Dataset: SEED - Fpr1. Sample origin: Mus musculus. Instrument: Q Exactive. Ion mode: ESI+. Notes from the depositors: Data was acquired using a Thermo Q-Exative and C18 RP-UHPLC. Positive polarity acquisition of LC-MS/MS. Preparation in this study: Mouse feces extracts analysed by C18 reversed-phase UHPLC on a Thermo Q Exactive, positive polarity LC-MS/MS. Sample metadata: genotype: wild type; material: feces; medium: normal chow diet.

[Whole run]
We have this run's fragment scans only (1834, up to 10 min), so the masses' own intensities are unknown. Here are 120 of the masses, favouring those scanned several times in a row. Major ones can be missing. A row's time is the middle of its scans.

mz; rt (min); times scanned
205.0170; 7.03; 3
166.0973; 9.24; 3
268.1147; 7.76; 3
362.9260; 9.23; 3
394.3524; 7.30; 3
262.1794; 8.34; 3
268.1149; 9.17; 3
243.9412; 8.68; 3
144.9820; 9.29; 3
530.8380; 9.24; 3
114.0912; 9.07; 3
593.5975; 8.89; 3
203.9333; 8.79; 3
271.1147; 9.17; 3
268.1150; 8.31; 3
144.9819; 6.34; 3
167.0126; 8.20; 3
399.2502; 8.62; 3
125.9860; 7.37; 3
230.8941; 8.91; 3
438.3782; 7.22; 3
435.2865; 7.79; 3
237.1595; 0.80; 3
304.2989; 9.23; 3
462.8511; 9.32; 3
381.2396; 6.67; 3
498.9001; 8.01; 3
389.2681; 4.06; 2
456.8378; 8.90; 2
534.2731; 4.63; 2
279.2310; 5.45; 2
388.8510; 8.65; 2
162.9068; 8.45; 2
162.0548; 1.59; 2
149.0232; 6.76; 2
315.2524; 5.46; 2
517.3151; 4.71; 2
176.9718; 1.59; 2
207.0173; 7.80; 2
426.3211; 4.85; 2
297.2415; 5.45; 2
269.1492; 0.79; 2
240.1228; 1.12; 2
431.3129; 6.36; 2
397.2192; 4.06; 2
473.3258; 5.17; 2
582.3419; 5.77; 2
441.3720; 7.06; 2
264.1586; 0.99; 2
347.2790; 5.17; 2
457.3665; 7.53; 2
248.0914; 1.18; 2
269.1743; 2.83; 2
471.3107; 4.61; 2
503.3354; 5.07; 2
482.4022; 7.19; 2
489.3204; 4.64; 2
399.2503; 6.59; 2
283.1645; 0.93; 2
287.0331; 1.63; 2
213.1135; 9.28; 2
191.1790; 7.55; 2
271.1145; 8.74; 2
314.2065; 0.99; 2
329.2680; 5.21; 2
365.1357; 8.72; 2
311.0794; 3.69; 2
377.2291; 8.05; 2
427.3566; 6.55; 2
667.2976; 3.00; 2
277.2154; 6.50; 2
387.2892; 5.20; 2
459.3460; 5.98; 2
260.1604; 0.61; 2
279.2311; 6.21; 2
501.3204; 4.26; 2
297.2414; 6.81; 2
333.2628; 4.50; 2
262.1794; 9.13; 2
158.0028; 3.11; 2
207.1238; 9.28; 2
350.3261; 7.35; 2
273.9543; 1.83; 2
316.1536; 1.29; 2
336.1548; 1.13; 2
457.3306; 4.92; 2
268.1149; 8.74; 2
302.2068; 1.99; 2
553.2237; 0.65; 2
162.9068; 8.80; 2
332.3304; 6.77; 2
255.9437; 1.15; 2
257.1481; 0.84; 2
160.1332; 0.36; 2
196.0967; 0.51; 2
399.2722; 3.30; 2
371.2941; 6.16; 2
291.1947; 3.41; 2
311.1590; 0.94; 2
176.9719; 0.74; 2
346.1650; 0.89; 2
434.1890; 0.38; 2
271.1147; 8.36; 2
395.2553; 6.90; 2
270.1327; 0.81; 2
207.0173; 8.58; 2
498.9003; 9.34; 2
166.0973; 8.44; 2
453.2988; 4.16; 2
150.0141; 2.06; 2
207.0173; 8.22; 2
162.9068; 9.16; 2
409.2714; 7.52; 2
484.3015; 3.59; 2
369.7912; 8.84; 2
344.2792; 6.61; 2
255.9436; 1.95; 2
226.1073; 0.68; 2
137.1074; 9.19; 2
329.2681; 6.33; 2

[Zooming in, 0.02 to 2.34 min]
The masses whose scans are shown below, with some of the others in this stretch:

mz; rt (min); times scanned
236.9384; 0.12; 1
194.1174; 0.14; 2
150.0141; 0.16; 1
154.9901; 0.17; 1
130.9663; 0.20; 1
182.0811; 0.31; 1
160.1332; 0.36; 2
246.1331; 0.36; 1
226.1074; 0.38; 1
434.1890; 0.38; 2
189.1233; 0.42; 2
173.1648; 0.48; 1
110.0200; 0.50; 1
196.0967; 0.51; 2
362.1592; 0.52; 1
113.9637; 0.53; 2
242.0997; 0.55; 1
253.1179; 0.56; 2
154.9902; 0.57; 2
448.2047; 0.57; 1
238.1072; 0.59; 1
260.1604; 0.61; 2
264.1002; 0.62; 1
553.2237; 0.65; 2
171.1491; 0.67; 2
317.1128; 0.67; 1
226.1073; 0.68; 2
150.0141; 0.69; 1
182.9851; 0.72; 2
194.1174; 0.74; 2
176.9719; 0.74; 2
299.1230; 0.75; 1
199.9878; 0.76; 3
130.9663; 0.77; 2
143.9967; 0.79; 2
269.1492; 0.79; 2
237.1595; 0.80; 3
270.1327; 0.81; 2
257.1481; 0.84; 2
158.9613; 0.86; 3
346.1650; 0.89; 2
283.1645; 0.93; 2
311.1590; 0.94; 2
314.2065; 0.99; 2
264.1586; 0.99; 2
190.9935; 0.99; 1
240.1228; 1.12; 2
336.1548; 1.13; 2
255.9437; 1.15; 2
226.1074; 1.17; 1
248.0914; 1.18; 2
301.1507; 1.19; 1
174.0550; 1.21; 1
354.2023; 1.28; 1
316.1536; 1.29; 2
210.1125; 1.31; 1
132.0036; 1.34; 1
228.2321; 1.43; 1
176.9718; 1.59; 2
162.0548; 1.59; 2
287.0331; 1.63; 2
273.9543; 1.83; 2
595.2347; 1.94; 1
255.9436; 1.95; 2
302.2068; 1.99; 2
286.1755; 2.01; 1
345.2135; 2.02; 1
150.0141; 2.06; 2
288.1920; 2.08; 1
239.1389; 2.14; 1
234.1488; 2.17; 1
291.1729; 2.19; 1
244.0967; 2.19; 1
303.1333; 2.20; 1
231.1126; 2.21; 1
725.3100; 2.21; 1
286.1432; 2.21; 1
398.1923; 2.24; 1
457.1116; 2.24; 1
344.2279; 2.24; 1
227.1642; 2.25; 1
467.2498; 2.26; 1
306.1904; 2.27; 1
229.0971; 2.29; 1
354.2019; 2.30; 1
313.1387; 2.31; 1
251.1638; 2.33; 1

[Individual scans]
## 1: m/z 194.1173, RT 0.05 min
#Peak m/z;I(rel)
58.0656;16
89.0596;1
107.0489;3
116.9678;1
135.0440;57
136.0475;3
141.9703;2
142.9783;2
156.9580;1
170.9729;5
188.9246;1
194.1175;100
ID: Precursor loses C3H9N to 135.0440. Tentatively (4-carboxyphenyl)methyl-trimethylazanium, C[N+](C)(C)Cc1ccc(C(=O)O)cc1 (C11H16NO2, [M]+). Confidence 0.57.
Structure candidates for C11H16NO2 [M]+, most likely first: (4-carboxyphenyl)methyl-trimethylazanium, C[N+](C)(C)Cc1ccc(C(=O)O)cc1 (0.57); (3-carboxyphenyl)methyl-trimethylazanium, C[N+](C)(C)Cc1cccc(C(=O)O)c1 (0.06); not listed (0.37)

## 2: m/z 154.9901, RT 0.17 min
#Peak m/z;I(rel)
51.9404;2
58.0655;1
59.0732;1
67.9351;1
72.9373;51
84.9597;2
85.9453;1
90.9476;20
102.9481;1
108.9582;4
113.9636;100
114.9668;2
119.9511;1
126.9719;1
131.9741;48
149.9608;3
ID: Reads as inorganic or metal-containing ion. Confidence 0.80.

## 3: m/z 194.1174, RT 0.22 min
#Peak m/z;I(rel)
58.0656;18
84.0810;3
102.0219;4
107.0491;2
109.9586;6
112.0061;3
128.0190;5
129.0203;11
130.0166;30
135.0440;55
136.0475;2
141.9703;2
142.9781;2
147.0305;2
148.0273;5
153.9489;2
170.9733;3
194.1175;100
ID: Precursor loses C3H9N to 135.0440. Tentative composition C11H16NO2+. Confidence 0.58.
Structure candidates for C11H16NO2 [M]+, most likely first: (4-carboxyphenyl)methyl-trimethylazanium, C[N+](C)(C)Cc1ccc(C(=O)O)cc1 (0.26); not listed (0.74)

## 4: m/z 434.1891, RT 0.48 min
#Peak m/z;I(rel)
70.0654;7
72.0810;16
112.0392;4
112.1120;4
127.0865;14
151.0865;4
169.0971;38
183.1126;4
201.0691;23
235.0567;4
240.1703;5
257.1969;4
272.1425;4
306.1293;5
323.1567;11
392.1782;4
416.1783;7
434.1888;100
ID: Precursor loses H2O to 416.1783, C2H2O to 392.1782. C17H32N5O4S2+; most likely C17H31N5O4S2 as [M+H]+. No structure assigned. Confidence 0.87.

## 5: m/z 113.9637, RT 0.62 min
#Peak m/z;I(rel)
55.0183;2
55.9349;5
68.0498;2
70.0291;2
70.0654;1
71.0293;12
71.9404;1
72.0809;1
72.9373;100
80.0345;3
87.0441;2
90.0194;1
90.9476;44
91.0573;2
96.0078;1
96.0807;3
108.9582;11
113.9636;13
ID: Probably not a sample metabolite as such: iron adduct ion, FeC2H4NO+. Confidence 0.97.

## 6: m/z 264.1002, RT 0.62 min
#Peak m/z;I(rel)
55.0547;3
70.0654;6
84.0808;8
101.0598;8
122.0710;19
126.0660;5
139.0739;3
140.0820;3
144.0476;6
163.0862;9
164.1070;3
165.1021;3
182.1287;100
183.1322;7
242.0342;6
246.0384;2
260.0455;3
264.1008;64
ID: Fragments with one fitting formula: 126.0660 C5H8N3O+, 122.0710 C6H8N3+, 101.0598 C5H9O2+, 84.0808 C5H10N+, 70.0654 C4H8N+.

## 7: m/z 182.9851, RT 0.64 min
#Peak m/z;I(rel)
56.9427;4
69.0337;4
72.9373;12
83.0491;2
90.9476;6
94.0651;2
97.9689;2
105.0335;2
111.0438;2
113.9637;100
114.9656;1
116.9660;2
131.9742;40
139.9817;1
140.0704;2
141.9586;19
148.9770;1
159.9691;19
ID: Reads as inorganic or metal-containing ion. Confidence 0.80.

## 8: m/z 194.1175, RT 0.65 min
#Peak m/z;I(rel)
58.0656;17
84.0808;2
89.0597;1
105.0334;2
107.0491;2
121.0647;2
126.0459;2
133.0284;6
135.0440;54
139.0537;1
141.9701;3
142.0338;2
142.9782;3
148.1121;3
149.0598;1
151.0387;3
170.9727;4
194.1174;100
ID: Precursor loses C3H9N to 135.0440. Tentatively (4-carboxyphenyl)methyl-trimethylazanium, C[N+](C)(C)Cc1ccc(C(=O)O)cc1 (C11H16NO2, [M]+). Confidence 0.54.
Structure candidates for C11H16NO2 [M]+, most likely first: (4-carboxyphenyl)methyl-trimethylazanium, C[N+](C)(C)Cc1ccc(C(=O)O)cc1 (0.54); (3-carboxyphenyl)methyl-trimethylazanium, C[N+](C)(C)Cc1cccc(C(=O)O)c1 (0.06); not listed (0.40)

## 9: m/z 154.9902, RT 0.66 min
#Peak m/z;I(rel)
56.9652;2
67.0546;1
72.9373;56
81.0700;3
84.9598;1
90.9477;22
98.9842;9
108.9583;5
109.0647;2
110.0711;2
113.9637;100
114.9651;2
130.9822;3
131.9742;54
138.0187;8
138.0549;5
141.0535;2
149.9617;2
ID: Reads as inorganic or metal-containing ion. Confidence 0.80.

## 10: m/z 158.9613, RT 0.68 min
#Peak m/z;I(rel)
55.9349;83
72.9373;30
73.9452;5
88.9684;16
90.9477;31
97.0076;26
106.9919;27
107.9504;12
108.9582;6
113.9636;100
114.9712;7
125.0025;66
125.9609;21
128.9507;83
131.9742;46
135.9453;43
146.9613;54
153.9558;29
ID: Reads as salt cluster ion. Confidence 0.80.

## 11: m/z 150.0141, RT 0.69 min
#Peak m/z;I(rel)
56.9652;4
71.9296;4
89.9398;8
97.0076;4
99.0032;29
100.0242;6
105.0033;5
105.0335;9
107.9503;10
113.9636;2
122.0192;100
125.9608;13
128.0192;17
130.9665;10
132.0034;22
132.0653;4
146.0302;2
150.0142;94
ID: Precursor loses H2O to 132.0034, CO to 122.0192.

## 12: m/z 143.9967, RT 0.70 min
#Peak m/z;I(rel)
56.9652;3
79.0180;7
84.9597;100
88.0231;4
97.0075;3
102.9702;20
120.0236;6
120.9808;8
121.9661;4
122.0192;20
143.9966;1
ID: Reads as inorganic or metal-containing ion. Confidence 0.80.

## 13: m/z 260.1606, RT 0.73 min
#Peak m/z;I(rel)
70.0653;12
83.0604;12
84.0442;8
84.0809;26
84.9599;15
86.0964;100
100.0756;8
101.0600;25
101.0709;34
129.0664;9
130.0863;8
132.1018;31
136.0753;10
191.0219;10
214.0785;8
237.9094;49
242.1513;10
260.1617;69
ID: Precursor loses H2O to 242.1513. C11H22N3O4+; most likely C11H21N3O4 as [M+H]+. No structure assigned. Confidence 0.78.

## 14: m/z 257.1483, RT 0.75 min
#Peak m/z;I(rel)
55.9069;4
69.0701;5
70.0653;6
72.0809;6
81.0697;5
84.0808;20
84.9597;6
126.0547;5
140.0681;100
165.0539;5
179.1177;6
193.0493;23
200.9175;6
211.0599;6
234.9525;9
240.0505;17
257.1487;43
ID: Fragments with one fitting formula: 84.0808 C5H10N+, 72.0809 C4H10N+, 70.0653 C4H8N+, 69.0701 C5H9+. Possible markers: 84.0808 (lysine or pipecolate immonium).

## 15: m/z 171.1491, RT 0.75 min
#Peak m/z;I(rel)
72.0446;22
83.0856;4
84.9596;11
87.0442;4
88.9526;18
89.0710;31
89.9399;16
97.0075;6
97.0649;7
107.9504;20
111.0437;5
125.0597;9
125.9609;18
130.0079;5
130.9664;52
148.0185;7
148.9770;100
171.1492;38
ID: Tentative composition C9H19N2O+. Much of the strong signal is not assigned to this ion.

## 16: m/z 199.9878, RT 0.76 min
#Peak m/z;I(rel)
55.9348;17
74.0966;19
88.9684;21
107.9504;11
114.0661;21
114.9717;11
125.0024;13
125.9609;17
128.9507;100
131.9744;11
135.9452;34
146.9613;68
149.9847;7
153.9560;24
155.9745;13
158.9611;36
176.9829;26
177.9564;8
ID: Reads as inorganic or metal-containing ion. Confidence 0.80.

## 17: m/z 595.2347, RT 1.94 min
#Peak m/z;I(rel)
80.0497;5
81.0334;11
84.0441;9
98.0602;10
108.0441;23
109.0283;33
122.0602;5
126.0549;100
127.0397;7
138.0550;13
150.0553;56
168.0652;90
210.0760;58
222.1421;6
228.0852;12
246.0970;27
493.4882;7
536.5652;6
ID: Tentative composition C24H39N2O15+. Confidence 0.63.
Structure candidates for C24H35NO15 [M+NH4]+, most likely first: CC(=O)NC1C(O)OC(COC(C)=O)C(OC(C)=O)C1OC1OC(C)C(OC(C)=O)C(OC(C)=O)C1OC(C)=O (0.13); CC(=O)NC1C(O)OC(COC2OC(C)C(OC(C)=O)C(OC(C)=O)C2OC(C)=O)C(OC(C)=O)C1OC(C)=O (0.04); not listed (0.83)

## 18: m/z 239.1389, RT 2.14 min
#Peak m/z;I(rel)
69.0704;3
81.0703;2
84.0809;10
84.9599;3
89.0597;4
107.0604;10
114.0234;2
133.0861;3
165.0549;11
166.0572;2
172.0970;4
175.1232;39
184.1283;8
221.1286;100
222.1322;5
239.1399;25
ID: C12H19N2O3+; most likely C12H18N2O3 as [M+H]+. No structure assigned. Confidence 0.93. Class: Carboxylic acids and derivatives.

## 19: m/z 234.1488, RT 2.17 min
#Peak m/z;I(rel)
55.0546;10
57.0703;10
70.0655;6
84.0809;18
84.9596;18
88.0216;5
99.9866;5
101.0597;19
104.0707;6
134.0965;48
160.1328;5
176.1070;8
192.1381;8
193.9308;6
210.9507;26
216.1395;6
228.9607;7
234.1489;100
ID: Composition C14H20NO2+; not identified further. Confidence 0.99.

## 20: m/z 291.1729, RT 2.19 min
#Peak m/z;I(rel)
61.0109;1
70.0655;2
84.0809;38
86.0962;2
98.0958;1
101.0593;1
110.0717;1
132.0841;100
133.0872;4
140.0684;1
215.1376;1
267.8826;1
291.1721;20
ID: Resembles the [M+H]+ spectrum of Met-Leu (CSCCC(N)C(=O)NC(CC(C)C)C(=O)O, m/z 263.1424); the precursor differs by +C2H4. Ion C13H27N2O3S+, neutral C13H26N2O3S. The formula is firmer than the structure.

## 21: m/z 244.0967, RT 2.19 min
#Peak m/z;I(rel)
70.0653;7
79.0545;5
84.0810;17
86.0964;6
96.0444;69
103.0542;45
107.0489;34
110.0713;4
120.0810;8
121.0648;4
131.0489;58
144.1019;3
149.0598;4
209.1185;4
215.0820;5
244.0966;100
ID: Tentative composition C14H14NO3+. Confidence 0.86.

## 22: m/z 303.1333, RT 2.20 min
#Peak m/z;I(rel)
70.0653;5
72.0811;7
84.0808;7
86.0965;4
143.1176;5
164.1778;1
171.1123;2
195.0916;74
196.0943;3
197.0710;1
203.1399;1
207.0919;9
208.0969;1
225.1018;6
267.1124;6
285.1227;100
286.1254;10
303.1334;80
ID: Composition C16H19N2O4+; not identified further. Confidence 0.99.
Structure candidates for C16H18N2O4 [M+H]+, most likely first: Aspergillspin B, OCC(O)C(O)CC(O)c1nccc2c1[nH]c1ccccc12 (0.39); not listed (0.61)

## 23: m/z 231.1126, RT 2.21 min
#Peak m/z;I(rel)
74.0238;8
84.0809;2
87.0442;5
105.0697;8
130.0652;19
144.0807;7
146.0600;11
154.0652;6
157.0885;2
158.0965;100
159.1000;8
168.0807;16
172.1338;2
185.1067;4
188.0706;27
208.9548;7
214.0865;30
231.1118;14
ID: [M+H]+, C13H14N2O2, CC1NC(C(=O)O)Cc2c1[nH]c1ccccc21, Tetrahydroharman-3-carboxylic acid [level 2] Isomers are not excluded.

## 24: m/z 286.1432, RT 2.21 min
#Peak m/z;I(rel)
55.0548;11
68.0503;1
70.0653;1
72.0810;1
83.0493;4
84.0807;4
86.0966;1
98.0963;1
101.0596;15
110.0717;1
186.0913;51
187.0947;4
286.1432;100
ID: Composition C17H20NO3+; not identified further. Confidence 1.00.

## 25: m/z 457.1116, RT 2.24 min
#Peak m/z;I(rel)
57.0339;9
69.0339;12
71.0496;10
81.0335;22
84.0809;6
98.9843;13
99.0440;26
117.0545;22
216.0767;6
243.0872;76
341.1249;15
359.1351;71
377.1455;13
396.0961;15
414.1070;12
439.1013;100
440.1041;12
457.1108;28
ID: [M+H]+ of flavin mononucleotide (C17H21N4O9P); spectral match. Cc1cc2nc3c(=O)[nH]c(=O)nc-3n(CC(O)C(O)C(O)COP(=O)(O)O)c2cc1C

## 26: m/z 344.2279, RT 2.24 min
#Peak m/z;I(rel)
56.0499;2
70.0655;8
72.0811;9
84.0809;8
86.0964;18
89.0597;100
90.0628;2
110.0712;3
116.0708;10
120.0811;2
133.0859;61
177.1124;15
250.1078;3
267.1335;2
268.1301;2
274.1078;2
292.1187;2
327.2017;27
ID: Best structure, with high confidence: heptaethylene glycol, OCCOCCOCCOCCOCCOCCOCCO (C14H30O8, [M+NH4]+). Confidence 0.92. Class: Organooxygen compounds.
Structure candidates for C14H30O8 [M+NH4]+, most likely first: heptaethylene glycol, OCCOCCOCCOCCOCCOCCOCCO (0.92); not listed (0.08)

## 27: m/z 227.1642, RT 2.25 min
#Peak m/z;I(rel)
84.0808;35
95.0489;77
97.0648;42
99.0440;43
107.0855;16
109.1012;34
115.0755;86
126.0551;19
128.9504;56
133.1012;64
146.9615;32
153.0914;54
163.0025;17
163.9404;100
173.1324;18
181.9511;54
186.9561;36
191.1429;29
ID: Precursor loses 2 H2O to 191.1429, 3 H2O to 173.1324. Fragments with one fitting formula: 153.0914 C9H13O2+, 115.0755 C6H11O2+, 109.1012 C8H13+, 99.0440 C5H7O2+, 97.0648 C6H9O+.

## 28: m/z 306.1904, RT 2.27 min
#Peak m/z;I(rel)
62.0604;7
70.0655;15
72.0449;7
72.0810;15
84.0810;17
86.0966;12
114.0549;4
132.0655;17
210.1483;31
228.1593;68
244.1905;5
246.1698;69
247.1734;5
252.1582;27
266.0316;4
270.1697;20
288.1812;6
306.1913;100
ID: C14H28NO6+; most likely C14H27NO6 as [M+H]+. No structure assigned. Confidence 0.98.

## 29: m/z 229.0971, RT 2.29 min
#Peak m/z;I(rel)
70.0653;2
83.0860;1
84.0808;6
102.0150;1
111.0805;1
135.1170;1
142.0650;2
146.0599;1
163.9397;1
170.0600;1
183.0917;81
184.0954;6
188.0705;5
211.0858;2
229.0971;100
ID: Tentative composition C13H13N2O2+. Confidence 0.76.
Structure candidates for C13H12N2O2 [M+H]+, most likely first: CC1=NC(C(=O)O)Cc2c1[nH]c1ccccc21 (0.32); not listed (0.68)

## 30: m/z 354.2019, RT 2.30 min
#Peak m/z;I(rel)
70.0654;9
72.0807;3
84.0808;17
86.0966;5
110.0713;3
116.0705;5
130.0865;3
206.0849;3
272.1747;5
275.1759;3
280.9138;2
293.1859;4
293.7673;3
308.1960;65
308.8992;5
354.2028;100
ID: Best formula C17H27N3O5 as [M+H]+; not identified further.

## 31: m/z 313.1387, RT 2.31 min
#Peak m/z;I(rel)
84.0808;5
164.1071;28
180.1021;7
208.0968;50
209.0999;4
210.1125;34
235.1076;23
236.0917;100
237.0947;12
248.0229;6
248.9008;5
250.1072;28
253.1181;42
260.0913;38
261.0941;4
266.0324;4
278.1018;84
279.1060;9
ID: Composition C14H21N2O6+; not identified further. Confidence 0.99.

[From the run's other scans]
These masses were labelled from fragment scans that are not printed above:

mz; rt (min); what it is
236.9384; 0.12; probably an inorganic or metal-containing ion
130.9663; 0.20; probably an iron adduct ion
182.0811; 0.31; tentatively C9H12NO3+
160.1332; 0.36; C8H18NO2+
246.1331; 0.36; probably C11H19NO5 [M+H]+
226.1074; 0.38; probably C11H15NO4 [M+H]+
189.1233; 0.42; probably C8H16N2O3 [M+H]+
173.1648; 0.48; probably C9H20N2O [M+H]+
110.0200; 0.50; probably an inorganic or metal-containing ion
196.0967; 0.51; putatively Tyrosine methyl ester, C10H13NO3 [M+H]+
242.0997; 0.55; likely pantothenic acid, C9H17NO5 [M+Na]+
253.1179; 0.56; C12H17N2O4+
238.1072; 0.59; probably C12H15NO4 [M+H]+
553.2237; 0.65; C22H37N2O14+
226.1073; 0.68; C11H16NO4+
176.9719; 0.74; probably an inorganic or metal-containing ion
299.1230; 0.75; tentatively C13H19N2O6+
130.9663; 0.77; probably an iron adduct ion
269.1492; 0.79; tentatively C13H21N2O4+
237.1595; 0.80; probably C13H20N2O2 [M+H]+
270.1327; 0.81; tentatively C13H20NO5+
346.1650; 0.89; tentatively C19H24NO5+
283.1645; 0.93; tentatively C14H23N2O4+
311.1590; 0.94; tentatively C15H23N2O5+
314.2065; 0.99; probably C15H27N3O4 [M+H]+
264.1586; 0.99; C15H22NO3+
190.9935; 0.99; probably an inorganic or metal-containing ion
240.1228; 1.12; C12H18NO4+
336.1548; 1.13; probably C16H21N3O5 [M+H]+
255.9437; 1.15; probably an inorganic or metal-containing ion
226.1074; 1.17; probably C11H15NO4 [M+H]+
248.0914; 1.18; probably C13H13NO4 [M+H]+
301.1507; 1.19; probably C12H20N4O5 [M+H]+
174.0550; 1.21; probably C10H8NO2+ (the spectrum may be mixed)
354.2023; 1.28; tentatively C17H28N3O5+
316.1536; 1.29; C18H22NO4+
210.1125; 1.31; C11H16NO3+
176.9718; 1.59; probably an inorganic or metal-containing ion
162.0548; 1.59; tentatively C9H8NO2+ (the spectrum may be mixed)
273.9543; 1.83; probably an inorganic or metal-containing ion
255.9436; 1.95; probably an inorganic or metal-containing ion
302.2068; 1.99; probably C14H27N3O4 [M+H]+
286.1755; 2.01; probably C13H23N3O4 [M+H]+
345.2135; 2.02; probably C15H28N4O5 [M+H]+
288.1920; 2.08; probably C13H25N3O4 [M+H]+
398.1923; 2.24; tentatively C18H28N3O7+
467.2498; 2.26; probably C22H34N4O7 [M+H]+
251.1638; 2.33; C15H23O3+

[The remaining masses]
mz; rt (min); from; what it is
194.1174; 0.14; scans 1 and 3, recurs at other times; tentatively (4-carboxyphenyl)methyl-trimethylazanium, C11H16NO2 [M]+, usually a lab contaminant (perhaps background, or a peak's tail)
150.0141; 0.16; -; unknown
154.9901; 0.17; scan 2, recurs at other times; probably an inorganic or metal-containing ion (perhaps background, or a peak's tail)
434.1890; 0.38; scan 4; probably C17H31N5O4S2 [M+H]+
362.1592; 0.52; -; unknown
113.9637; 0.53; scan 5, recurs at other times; probably an iron adduct ion (perhaps background, or a peak's tail)
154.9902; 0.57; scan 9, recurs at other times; probably an inorganic or metal-containing ion (perhaps background, or a peak's tail)
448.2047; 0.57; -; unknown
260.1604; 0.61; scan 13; probably C11H21N3O4 [M+H]+
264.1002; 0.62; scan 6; unknown
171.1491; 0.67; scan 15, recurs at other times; tentatively C9H19N2O+ (the spectrum may be mixed) (perhaps background, or a peak's tail)
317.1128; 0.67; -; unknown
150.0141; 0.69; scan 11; unknown
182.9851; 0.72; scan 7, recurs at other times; probably an inorganic or metal-containing ion (perhaps background, or a peak's tail)
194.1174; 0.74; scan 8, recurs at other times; tentatively (4-carboxyphenyl)methyl-trimethylazanium, C11H16NO2 [M]+, usually a lab contaminant (perhaps background, or a peak's tail)
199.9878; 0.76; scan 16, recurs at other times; probably an inorganic or metal-containing ion (perhaps background, or a peak's tail)
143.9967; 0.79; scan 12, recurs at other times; probably an inorganic or metal-containing ion (perhaps background, or a peak's tail)
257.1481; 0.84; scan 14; unknown
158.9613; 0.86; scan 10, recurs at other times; probably a salt cluster ion (perhaps background, or a peak's tail)
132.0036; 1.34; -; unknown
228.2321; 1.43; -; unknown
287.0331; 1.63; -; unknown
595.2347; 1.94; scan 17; tentatively C24H39N2O15+
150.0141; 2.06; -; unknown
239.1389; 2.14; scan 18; probably C12H18N2O3 [M+H]+
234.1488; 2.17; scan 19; C14H20NO2+
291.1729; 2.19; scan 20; probably C13H26N2O3S [M+H]+
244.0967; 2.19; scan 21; tentatively C14H14NO3+
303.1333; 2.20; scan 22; C16H19N2O4+
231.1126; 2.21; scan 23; putatively Tetrahydroharman-3-carboxylic acid, C13H14N2O2 [M+H]+
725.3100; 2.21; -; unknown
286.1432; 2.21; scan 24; C17H20NO3+
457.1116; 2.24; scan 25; putatively flavin mononucleotide, C17H21N4O9P [M+H]+
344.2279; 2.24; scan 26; heptaethylene glycol, C14H30O8 [M+NH4]+, usually a lab contaminant
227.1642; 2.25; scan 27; unknown
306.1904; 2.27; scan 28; probably C14H27NO6 [M+H]+
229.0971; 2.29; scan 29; tentatively C13H13N2O2+
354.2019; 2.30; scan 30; probably C17H27N3O5 [M+H]+
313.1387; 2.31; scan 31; C14H21N2O6+